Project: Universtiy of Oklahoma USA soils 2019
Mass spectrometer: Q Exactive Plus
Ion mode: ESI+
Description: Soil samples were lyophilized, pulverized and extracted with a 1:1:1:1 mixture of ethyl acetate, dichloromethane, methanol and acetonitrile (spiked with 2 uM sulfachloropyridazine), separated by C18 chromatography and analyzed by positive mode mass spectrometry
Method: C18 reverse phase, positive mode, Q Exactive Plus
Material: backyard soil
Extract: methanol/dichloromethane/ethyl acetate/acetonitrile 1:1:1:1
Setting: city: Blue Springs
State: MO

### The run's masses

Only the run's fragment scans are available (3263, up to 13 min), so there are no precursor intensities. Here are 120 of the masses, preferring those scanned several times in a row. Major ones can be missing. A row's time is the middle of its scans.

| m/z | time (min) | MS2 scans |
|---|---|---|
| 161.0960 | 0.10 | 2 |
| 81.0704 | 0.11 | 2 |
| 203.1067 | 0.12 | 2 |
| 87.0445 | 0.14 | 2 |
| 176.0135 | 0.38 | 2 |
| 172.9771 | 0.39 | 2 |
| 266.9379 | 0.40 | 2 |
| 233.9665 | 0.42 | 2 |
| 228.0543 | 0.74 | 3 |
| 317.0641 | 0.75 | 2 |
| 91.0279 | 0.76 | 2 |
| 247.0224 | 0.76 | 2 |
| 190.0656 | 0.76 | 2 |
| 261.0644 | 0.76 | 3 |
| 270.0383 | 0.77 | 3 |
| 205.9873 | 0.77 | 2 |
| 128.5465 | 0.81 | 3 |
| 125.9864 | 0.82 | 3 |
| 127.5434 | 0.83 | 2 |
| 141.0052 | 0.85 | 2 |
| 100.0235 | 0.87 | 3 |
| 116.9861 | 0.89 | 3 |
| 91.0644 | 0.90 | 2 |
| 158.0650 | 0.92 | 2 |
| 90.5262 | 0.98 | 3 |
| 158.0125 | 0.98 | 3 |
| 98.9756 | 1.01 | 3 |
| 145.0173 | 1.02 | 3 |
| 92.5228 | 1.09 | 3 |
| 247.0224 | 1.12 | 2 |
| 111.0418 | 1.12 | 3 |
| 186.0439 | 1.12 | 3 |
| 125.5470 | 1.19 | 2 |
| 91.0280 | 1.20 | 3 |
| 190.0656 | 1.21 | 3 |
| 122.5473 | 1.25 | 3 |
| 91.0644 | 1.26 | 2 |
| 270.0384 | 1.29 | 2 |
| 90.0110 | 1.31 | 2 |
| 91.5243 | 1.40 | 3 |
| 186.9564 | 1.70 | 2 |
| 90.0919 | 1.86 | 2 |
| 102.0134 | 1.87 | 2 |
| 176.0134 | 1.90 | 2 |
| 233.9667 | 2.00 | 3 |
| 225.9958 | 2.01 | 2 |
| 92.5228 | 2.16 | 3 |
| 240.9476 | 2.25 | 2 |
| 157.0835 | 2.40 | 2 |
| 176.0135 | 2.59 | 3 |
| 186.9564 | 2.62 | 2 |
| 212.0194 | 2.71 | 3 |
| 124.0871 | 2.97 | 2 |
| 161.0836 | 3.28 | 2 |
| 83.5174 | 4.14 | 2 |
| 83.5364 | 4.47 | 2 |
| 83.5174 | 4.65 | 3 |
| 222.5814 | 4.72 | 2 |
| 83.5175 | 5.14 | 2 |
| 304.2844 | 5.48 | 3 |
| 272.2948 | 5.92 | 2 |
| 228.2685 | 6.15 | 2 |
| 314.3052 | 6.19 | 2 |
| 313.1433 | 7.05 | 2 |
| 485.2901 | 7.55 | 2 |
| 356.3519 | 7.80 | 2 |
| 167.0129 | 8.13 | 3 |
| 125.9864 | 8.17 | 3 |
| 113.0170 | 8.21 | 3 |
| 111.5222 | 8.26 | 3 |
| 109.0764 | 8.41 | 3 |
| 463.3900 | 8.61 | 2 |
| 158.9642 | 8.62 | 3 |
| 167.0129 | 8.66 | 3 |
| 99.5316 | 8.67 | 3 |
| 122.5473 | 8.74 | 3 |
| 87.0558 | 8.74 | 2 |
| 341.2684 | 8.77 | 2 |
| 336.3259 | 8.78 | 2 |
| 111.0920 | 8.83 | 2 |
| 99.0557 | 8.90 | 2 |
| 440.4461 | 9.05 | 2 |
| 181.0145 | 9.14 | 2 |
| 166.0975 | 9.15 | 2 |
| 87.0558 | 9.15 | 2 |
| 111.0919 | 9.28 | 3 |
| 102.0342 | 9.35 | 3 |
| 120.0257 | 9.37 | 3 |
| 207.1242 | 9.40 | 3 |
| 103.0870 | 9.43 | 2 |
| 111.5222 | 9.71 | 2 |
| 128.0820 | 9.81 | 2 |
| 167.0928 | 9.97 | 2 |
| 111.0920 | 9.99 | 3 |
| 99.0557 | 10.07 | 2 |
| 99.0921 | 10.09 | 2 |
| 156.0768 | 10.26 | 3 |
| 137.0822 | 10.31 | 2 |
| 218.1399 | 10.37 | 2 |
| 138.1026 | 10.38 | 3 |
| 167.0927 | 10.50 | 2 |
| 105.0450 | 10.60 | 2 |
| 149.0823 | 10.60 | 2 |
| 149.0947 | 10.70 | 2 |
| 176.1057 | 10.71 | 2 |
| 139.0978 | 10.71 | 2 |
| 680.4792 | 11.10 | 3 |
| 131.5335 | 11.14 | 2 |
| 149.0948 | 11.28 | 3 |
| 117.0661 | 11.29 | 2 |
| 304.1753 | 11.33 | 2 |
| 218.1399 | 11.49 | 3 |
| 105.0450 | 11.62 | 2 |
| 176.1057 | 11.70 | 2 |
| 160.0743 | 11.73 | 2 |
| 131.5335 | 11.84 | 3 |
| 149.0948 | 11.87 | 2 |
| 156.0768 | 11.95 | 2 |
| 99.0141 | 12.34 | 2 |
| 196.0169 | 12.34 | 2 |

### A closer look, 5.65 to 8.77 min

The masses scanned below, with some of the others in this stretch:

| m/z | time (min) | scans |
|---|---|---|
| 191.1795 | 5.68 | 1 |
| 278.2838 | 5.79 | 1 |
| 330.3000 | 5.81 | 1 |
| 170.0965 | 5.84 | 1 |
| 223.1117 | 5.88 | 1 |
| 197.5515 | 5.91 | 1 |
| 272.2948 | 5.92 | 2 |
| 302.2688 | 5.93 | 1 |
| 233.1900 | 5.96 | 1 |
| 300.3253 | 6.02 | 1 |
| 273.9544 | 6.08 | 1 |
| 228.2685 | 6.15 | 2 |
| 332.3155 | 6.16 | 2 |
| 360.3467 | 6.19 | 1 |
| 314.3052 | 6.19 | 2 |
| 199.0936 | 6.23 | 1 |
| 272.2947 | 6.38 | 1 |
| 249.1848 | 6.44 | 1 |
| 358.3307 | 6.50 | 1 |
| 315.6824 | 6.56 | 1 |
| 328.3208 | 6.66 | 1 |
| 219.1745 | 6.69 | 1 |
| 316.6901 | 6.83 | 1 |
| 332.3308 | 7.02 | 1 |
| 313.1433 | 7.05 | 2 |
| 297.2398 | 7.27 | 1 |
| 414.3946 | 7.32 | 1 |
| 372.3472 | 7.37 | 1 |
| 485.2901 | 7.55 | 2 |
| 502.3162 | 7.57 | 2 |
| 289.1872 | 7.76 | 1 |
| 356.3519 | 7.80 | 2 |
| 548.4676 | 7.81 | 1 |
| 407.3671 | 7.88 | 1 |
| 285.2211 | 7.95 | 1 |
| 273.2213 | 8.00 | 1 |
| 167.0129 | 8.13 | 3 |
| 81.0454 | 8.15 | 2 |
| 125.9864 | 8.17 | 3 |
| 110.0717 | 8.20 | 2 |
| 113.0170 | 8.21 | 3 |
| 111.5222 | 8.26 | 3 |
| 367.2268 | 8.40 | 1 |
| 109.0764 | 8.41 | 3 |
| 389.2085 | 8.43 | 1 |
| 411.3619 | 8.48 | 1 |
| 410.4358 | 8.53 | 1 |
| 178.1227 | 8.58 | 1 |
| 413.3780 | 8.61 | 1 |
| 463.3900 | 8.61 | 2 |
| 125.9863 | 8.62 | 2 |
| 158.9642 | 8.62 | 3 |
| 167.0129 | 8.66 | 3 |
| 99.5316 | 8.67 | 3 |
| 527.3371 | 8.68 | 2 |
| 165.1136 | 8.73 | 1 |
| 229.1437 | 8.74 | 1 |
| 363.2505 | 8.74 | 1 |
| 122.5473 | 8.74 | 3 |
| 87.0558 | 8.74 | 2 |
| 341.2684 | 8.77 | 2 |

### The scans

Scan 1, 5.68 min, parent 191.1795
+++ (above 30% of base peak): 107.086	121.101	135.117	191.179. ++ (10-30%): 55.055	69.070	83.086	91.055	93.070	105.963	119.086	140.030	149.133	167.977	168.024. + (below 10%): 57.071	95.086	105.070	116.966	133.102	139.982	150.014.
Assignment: The ion is C14H23+.
Assigned peaks: m/z 55.055 C4H7+ | m/z 57.071 C4H9+ | m/z 69.070 C5H9+ | m/z 83.086 C6H11+ | m/z 91.055 C7H7+ | m/z 93.070 C7H9+ loss of C7H14 | m/z 95.086 C7H11+ loss of C7H12 | m/z 105.070 C8H9+ loss of C6H14 | m/z 107.086 C8H11+ loss of C6H12 | m/z 119.086 C9H11+ loss of C5H12 | m/z 121.101 C9H13+ loss of C5H10 | m/z 133.102 C10H13+ loss of C4H10 | m/z 135.117 C10H15+ loss of C4H8 | m/z 149.133 C11H17+ loss of C3H6 | m/z 191.179 C14H23+ (precursor)

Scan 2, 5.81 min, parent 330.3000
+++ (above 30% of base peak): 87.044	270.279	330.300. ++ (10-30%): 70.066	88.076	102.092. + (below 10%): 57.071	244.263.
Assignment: The ion is C19H40NO3+.
Chance of each structure for C19H39NO3 [M+H]+: CCCCCCCCCCCCCN(CCO)CCOC(C)=O (in silico): 0.14 | something else: 0.86
Assigned peaks: m/z 57.071 C4H9+ | m/z 70.066 C4H8N+ | m/z 87.044 C4H7O2+ | m/z 88.076 C4H10NO+ | m/z 102.092 C5H12NO+ | m/z 270.279 C17H36NO+ loss of C2H4O2 | m/z 330.300 C19H40NO3+ (precursor)

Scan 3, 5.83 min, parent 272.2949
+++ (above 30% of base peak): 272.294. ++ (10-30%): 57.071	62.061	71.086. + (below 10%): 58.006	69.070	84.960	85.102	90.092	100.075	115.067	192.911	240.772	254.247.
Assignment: The ion is C17H38NO+.
Assigned peaks: m/z 57.071 C4H9+ | m/z 62.061 C2H8NO+ | m/z 69.070 C5H9+ | m/z 71.086 C5H11+ | m/z 85.102 C6H13+ | m/z 90.092 C4H12NO+ | m/z 272.294 C17H38NO+ (precursor)

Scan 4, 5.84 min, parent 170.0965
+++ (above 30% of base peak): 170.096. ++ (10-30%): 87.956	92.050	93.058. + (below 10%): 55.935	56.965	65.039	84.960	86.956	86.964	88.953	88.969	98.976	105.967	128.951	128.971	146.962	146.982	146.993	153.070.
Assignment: The ion is C12H12N+.
Assigned peaks: m/z 65.039 C5H5+ | m/z 92.050 C6H6N+ loss of C6H6 | m/z 93.058 C6H7N+• | m/z 153.070 C12H9+ loss of NH3 | m/z 170.096 C12H12N+ (precursor)

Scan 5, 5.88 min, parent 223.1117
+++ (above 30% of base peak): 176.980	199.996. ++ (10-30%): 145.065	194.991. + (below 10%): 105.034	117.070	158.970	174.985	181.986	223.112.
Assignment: Best ion formula, uncertain: C16H15O+. Much of the strong signal is not assigned to this ion.

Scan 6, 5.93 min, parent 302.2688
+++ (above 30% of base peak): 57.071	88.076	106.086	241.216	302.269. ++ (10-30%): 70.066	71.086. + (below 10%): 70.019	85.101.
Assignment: C17H36NO3+; most likely C17H35NO3 as [M+H]+. No structure assigned.
Chance of each structure for C17H35NO3 [M+H]+: N,N-bis(2-hydroxyethyl)tridecanamide, CCCCCCCCCCCCC(=O)N(CCO)CCO: 0.16 | something else: 0.84
Assigned peaks: m/z 57.071 C4H9+ | m/z 70.066 C4H8N+ | m/z 71.086 C5H11+ | m/z 85.101 C6H13+ | m/z 88.076 C4H10NO+ | m/z 106.086 C4H12NO2+ | m/z 241.216 C15H29O2+ loss of C2H7NO | m/z 302.269 C17H36NO3+ (precursor)

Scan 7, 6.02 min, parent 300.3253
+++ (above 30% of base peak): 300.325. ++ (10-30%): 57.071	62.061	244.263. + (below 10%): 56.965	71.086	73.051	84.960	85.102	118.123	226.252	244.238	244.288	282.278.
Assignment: C19H42NO+; most likely C19H41NO as [M+H]+. No structure assigned.
Assigned peaks: m/z 57.071 C4H9+ | m/z 62.061 C2H8NO+ | m/z 71.086 C5H11+ | m/z 85.102 C6H13+ | m/z 118.123 C6H16NO+ | m/z 226.252 C15H32N+ loss of C4H10O | m/z 244.263 C15H34NO+ loss of C4H8 | m/z 300.325 C19H42NO+ (precursor)

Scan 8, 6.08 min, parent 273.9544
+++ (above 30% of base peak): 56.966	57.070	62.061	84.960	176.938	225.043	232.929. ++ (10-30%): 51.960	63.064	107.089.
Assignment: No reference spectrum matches. Formula: undetermined. By mass alone: 62.061 C2H8NO+, 57.070 C4H9+.

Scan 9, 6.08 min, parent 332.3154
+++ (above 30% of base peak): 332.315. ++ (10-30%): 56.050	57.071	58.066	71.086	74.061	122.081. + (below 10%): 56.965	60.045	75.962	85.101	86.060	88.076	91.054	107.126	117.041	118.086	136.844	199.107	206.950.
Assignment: The ion is C19H42NO3+.
Chance of each structure for C19H42NO3 [M]+: CCCCCCCCCCCCCCC[N+](O)(CCO)CCO (in silico): 0.15 | something else: 0.85
Assigned peaks: m/z 56.050 C3H6N+ | m/z 57.071 C4H9+ | m/z 58.066 C3H8N+ | m/z 60.045 C2H6NO+ | m/z 71.086 C5H11+ | m/z 74.061 C3H8NO+ | m/z 85.101 C6H13+ | m/z 86.060 C4H8NO+ | m/z 88.076 C4H10NO+ | m/z 91.054 C7H7+ | m/z 118.086 C5H12NO2+ | m/z 122.081 C4H12NO3+ | m/z 332.315 C19H42NO3+ (precursor)

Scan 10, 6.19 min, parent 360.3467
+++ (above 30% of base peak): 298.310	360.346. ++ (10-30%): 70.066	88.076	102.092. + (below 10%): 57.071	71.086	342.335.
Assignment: C21H46NO3+; most likely C21H45NO3 as [M+H]+. No structure assigned.
Chance of each structure for C21H45NO3 [M+H]+: CCCCCCCCCCCCCCCN(CCO)CCOCCO (in silico): 0.22 | something else: 0.78
Assigned peaks: m/z 57.071 C4H9+ | m/z 70.066 C4H8N+ | m/z 71.086 C5H11+ | m/z 88.076 C4H10NO+ | m/z 102.092 C5H12NO+ | m/z 298.310 C19H40NO+ loss of C2H6O2 | m/z 360.346 C21H46NO3+ (precursor)

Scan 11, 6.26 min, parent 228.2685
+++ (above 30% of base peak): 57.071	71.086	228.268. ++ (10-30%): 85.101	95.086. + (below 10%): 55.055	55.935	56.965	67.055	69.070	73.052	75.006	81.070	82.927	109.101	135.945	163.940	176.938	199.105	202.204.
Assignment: The ion is C15H34N+.
Assigned peaks: m/z 55.055 C4H7+ | m/z 57.071 C4H9+ | m/z 69.070 C5H9+ | m/z 71.086 C5H11+ | m/z 85.101 C6H13+ | m/z 228.268 C15H34N+ (precursor)

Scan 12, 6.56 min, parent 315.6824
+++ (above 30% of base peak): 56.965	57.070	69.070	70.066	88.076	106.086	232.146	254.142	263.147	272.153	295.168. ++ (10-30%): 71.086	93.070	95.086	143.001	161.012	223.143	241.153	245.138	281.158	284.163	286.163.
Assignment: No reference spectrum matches. Formula: undetermined. By mass alone: 106.086 C4H12NO2+, 95.086 C7H11+, 93.070 C7H9+, 88.076 C4H10NO+, 71.086 C5H11+, 70.066 C4H8N+, 69.070 C5H9+, 57.070 C4H9+. Commonly read as 70.066 (proline immonium), though other structures fit.

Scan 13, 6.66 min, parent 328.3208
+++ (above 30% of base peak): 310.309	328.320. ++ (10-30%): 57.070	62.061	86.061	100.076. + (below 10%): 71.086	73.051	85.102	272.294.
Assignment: C20H42NO2+; most likely C20H41NO2 as [M+H]+. No structure assigned.

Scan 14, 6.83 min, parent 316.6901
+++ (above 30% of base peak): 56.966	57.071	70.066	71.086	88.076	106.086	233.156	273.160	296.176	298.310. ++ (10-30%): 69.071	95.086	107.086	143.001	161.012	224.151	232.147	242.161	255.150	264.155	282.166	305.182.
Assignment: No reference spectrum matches. Formula: undetermined. By mass alone: 107.086 C8H11+, 106.086 C4H12NO2+, 95.086 C7H11+, 88.076 C4H10NO+, 71.086 C5H11+, 70.066 C4H8N+, 69.071 C5H9+, 57.071 C4H9+. Commonly read as 70.066 (proline immonium), though other structures fit.

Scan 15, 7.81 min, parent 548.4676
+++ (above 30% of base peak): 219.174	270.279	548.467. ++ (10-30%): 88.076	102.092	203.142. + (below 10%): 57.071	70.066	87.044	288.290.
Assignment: Formula only (level 4): ion C34H62NO4+; adduct uncertain.
Assigned peaks: m/z 87.044 C4H7O2+ | m/z 219.174 C15H23O+ | m/z 270.279 C17H36NO+ | m/z 548.467 C34H62NO4+ (precursor)

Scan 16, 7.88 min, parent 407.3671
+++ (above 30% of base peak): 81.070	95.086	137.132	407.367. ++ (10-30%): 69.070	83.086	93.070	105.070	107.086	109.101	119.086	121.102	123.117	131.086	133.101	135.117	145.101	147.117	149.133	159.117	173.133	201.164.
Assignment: The ion is C30H47+.
Assigned peaks: m/z 69.070 C5H9+ | m/z 81.070 C6H9+ | m/z 83.086 C6H11+ | m/z 93.070 C7H9+ | m/z 95.086 C7H11+ | m/z 105.070 C8H9+ | m/z 107.086 C8H11+ | m/z 109.101 C8H13+ | m/z 119.086 C9H11+ | m/z 121.102 C9H13+ | m/z 123.117 C9H15+ | m/z 131.086 C10H11+ | m/z 133.101 C10H13+ | m/z 135.117 C10H15+ | m/z 137.132 C10H17+ | m/z 145.101 C11H13+ | m/z 147.117 C11H15+ | m/z 149.133 C11H17+ | m/z 159.117 C12H15+ | m/z 173.133 C13H17+ | m/z 201.164 C15H21+ | m/z 407.367 C30H47+ (precursor)

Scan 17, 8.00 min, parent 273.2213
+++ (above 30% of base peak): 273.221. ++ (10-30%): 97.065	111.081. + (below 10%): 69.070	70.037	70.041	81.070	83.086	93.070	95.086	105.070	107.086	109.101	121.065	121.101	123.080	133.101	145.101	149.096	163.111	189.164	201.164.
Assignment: C19H29O+; most likely C19H28O as [M+H]+. No structure assigned.
Assigned peaks: m/z 69.070 C5H9+ | m/z 81.070 C6H9+ | m/z 83.086 C6H11+ | m/z 93.070 C7H9+ | m/z 95.086 C7H11+ | m/z 97.065 C6H9O+ | m/z 105.070 C8H9+ | m/z 107.086 C8H11+ | m/z 109.101 C8H13+ | m/z 111.081 C7H11O+ | m/z 121.065 C8H9O+ | m/z 121.101 C9H13+ | m/z 123.080 C8H11O+ | m/z 133.101 C10H13+ | m/z 145.101 C11H13+ | m/z 149.096 C10H13O+ | m/z 163.111 C11H15O+ | m/z 189.164 C14H21+ loss of C5H8O | m/z 201.164 C15H21+ loss of C4H8O | m/z 273.221 C19H29O+ (precursor)

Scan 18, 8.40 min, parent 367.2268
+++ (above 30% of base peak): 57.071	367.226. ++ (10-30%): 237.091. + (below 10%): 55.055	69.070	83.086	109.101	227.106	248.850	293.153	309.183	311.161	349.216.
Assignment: The ion is C24H31O3+.
Assigned peaks: m/z 55.055 C4H7+ | m/z 57.071 C4H9+ | m/z 83.086 C6H11+ | m/z 109.101 C8H13+ | m/z 237.091 C16H13O2+ | m/z 293.153 C20H21O2+ loss of C4H10O | m/z 349.216 C24H29O2+ loss of H2O | m/z 367.226 C24H31O3+ (precursor)

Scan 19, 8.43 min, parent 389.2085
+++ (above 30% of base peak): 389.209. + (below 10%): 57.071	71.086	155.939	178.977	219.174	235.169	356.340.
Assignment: The ion is C24H30NaO3+. This ion alone may not settle the call.
Assigned peaks: m/z 57.071 C4H9+ | m/z 71.086 C5H11+ | m/z 219.174 C15H23O+ | m/z 235.169 C15H23O2+ | m/z 389.209 C24H30NaO3+ (precursor)

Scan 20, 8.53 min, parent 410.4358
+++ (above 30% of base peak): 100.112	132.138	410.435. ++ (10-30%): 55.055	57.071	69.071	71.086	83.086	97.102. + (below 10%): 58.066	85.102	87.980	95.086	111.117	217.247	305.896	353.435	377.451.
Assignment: C27H56NO+; most likely C27H55NO as [M+H]+. No structure assigned.
Assigned peaks: m/z 55.055 C4H7+ | m/z 57.071 C4H9+ | m/z 58.066 C3H8N+ | m/z 69.071 C5H9+ | m/z 71.086 C5H11+ | m/z 83.086 C6H11+ | m/z 85.102 C6H13+ | m/z 95.086 C7H11+ | m/z 97.102 C7H13+ | m/z 100.112 C6H14N+ | m/z 111.117 C8H15+ | m/z 132.138 C7H18NO+ | m/z 410.435 C27H56NO+ (precursor)

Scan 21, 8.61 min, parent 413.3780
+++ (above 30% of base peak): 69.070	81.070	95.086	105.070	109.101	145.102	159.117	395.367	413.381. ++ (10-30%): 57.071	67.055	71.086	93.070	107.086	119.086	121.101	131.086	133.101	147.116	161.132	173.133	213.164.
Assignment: The ion is C29H49O+.
Assigned peaks: m/z 57.071 C4H9+ | m/z 67.055 C5H7+ | m/z 69.070 C5H9+ | m/z 71.086 C5H11+ | m/z 81.070 C6H9+ | m/z 93.070 C7H9+ | m/z 95.086 C7H11+ | m/z 105.070 C8H9+ | m/z 107.086 C8H11+ | m/z 109.101 C8H13+ | m/z 119.086 C9H11+ | m/z 121.101 C9H13+ | m/z 131.086 C10H11+ | m/z 133.101 C10H13+ | m/z 145.102 C11H13+ | m/z 147.116 C11H15+ | m/z 159.117 C12H15+ | m/z 161.132 C12H17+ | m/z 173.133 C13H17+ | m/z 213.164 C16H21+ | m/z 395.367 C29H47+ loss of H2O | m/z 413.381 C29H49O+ (precursor)

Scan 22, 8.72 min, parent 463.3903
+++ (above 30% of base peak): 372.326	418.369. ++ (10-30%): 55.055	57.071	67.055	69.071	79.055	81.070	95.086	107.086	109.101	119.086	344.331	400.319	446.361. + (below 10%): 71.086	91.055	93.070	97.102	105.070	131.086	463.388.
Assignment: The ion is C28H51N2O3+.
Assigned peaks: m/z 55.055 C4H7+ | m/z 57.071 C4H9+ | m/z 67.055 C5H7+ | m/z 69.071 C5H9+ | m/z 71.086 C5H11+ | m/z 79.055 C6H7+ | m/z 81.070 C6H9+ | m/z 91.055 C7H7+ | m/z 93.070 C7H9+ | m/z 95.086 C7H11+ | m/z 97.102 C7H13+ | m/z 105.070 C8H9+ | m/z 107.086 C8H11+ | m/z 109.101 C8H13+ | m/z 119.086 C9H11+ | m/z 131.086 C10H11+ | m/z 344.331 C24H42N+ | m/z 372.326 C25H42NO+ loss of C3H9NO2 | m/z 418.369 C27H48NO2+ loss of CH3NO | m/z 463.388 C28H51N2O3+ (precursor)

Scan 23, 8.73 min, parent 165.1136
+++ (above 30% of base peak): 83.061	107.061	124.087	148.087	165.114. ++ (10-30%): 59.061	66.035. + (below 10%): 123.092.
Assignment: The ion is C8H13N4+.
Assigned peaks: m/z 59.061 C2H7N2+ | m/z 66.035 C4H4N+ loss of C4H9N3 | m/z 83.061 C4H7N2+ loss of C4H6N2 | m/z 107.061 C6H7N2+ loss of C2H6N2 | m/z 124.087 C6H10N3+ loss of C2H3N | m/z 148.087 C8H10N3+ loss of NH3 | m/z 165.114 C8H13N4+ (precursor)

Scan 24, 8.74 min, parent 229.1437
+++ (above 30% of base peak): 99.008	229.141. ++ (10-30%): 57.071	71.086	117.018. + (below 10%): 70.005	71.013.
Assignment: The ion is C12H21O4+. Possibly formed in the source.
Assigned peaks: m/z 57.071 C4H9+ | m/z 71.013 C3H3O2+ | m/z 71.086 C5H11+ | m/z 99.008 C4H3O3+ | m/z 117.018 C4H5O4+

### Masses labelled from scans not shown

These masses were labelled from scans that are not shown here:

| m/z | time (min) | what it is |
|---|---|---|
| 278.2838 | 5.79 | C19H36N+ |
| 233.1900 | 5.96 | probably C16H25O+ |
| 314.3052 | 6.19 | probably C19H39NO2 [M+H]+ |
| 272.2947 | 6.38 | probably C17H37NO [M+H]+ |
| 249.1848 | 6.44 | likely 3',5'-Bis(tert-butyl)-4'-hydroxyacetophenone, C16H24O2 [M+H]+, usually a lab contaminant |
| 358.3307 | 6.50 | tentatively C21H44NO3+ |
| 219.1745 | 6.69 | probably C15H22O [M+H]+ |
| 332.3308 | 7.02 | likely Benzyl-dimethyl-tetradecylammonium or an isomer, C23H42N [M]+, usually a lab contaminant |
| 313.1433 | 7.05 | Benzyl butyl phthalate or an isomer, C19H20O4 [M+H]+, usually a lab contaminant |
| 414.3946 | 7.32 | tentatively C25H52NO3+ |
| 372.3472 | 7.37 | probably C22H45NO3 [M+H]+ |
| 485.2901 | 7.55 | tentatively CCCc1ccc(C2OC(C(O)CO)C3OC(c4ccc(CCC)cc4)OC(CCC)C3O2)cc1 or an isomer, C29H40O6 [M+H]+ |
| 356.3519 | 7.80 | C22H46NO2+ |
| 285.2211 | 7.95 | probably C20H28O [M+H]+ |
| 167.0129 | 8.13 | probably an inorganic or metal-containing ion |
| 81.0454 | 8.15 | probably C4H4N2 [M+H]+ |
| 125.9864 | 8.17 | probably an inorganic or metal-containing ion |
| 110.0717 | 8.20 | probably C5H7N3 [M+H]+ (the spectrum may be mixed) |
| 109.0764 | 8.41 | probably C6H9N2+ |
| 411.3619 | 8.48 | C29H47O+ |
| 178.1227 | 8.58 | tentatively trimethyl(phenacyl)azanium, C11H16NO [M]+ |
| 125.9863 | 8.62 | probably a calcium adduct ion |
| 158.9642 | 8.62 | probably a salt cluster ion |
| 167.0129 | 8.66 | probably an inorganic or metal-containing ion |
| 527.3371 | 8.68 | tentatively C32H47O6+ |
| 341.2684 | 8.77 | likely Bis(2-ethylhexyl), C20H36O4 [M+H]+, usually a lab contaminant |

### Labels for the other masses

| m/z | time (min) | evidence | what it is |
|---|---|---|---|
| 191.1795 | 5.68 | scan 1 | C14H23+ |
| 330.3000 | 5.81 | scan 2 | C19H40NO3+ |
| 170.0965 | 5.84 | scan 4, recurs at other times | C12H12N+ (perhaps background, or a peak's tail) |
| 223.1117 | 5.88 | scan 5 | tentatively C16H15O+ (the spectrum may be mixed) |
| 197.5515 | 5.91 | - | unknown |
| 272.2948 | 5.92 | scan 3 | C17H38NO+ |
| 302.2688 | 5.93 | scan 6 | probably C17H35NO3 [M+H]+ |
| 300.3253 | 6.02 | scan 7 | probably C19H41NO [M+H]+ |
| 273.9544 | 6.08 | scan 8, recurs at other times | unknown (perhaps background, or a peak's tail) |
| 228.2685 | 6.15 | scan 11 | C15H34N+ |
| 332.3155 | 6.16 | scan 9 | C19H42NO3+ |
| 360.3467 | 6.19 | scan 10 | probably C21H45NO3 [M+H]+ |
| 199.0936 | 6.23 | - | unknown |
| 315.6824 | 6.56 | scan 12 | unknown |
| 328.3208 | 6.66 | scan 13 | probably C20H41NO2 [M+H]+ |
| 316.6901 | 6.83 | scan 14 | unknown |
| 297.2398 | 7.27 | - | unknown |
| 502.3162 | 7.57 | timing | probably [M+NH4]+ of the molecule that gives 485.2901 (C29H40O6) |
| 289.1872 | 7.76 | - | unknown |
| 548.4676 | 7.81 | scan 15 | C34H62NO4+ |
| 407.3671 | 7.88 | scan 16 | C30H47+ |
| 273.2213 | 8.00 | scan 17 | probably C19H28O [M+H]+ |
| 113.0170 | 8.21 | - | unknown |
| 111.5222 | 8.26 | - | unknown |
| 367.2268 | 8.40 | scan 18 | C24H31O3+ |
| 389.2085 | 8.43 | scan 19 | probably C24H30NaO3+ |
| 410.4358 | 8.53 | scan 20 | probably C27H55NO [M+H]+ |
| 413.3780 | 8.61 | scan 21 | C29H49O+ |
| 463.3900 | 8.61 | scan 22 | C28H51N2O3+ |
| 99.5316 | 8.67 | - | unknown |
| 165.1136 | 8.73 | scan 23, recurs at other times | C8H13N4+ (perhaps background, or a peak's tail) |
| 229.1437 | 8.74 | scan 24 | C12H21O4+ |
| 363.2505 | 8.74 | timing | probably [M+Na]+ of the molecule that gives 341.2684 (likely Bis(2-ethylhexyl)), usually a lab contaminant |
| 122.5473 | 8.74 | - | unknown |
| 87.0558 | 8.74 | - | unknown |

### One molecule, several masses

- At 7.55 min, 2 masses probably come from one molecule, tentatively CCCc1ccc(C2OC(C(O)CO)C3OC(c4ccc(CCC)cc4)OC(CCC)C3O2)cc1 or an isomer (C29H40O6): 485.2901 [M+H]+ and 502.3162 [M+NH4]+.
- At 8.77 min, 2 masses probably come from one molecule, likely Bis(2-ethylhexyl) (C20H36O4), usually a lab contaminant: 341.2684 [M+H]+ and 363.2505 [M+Na]+.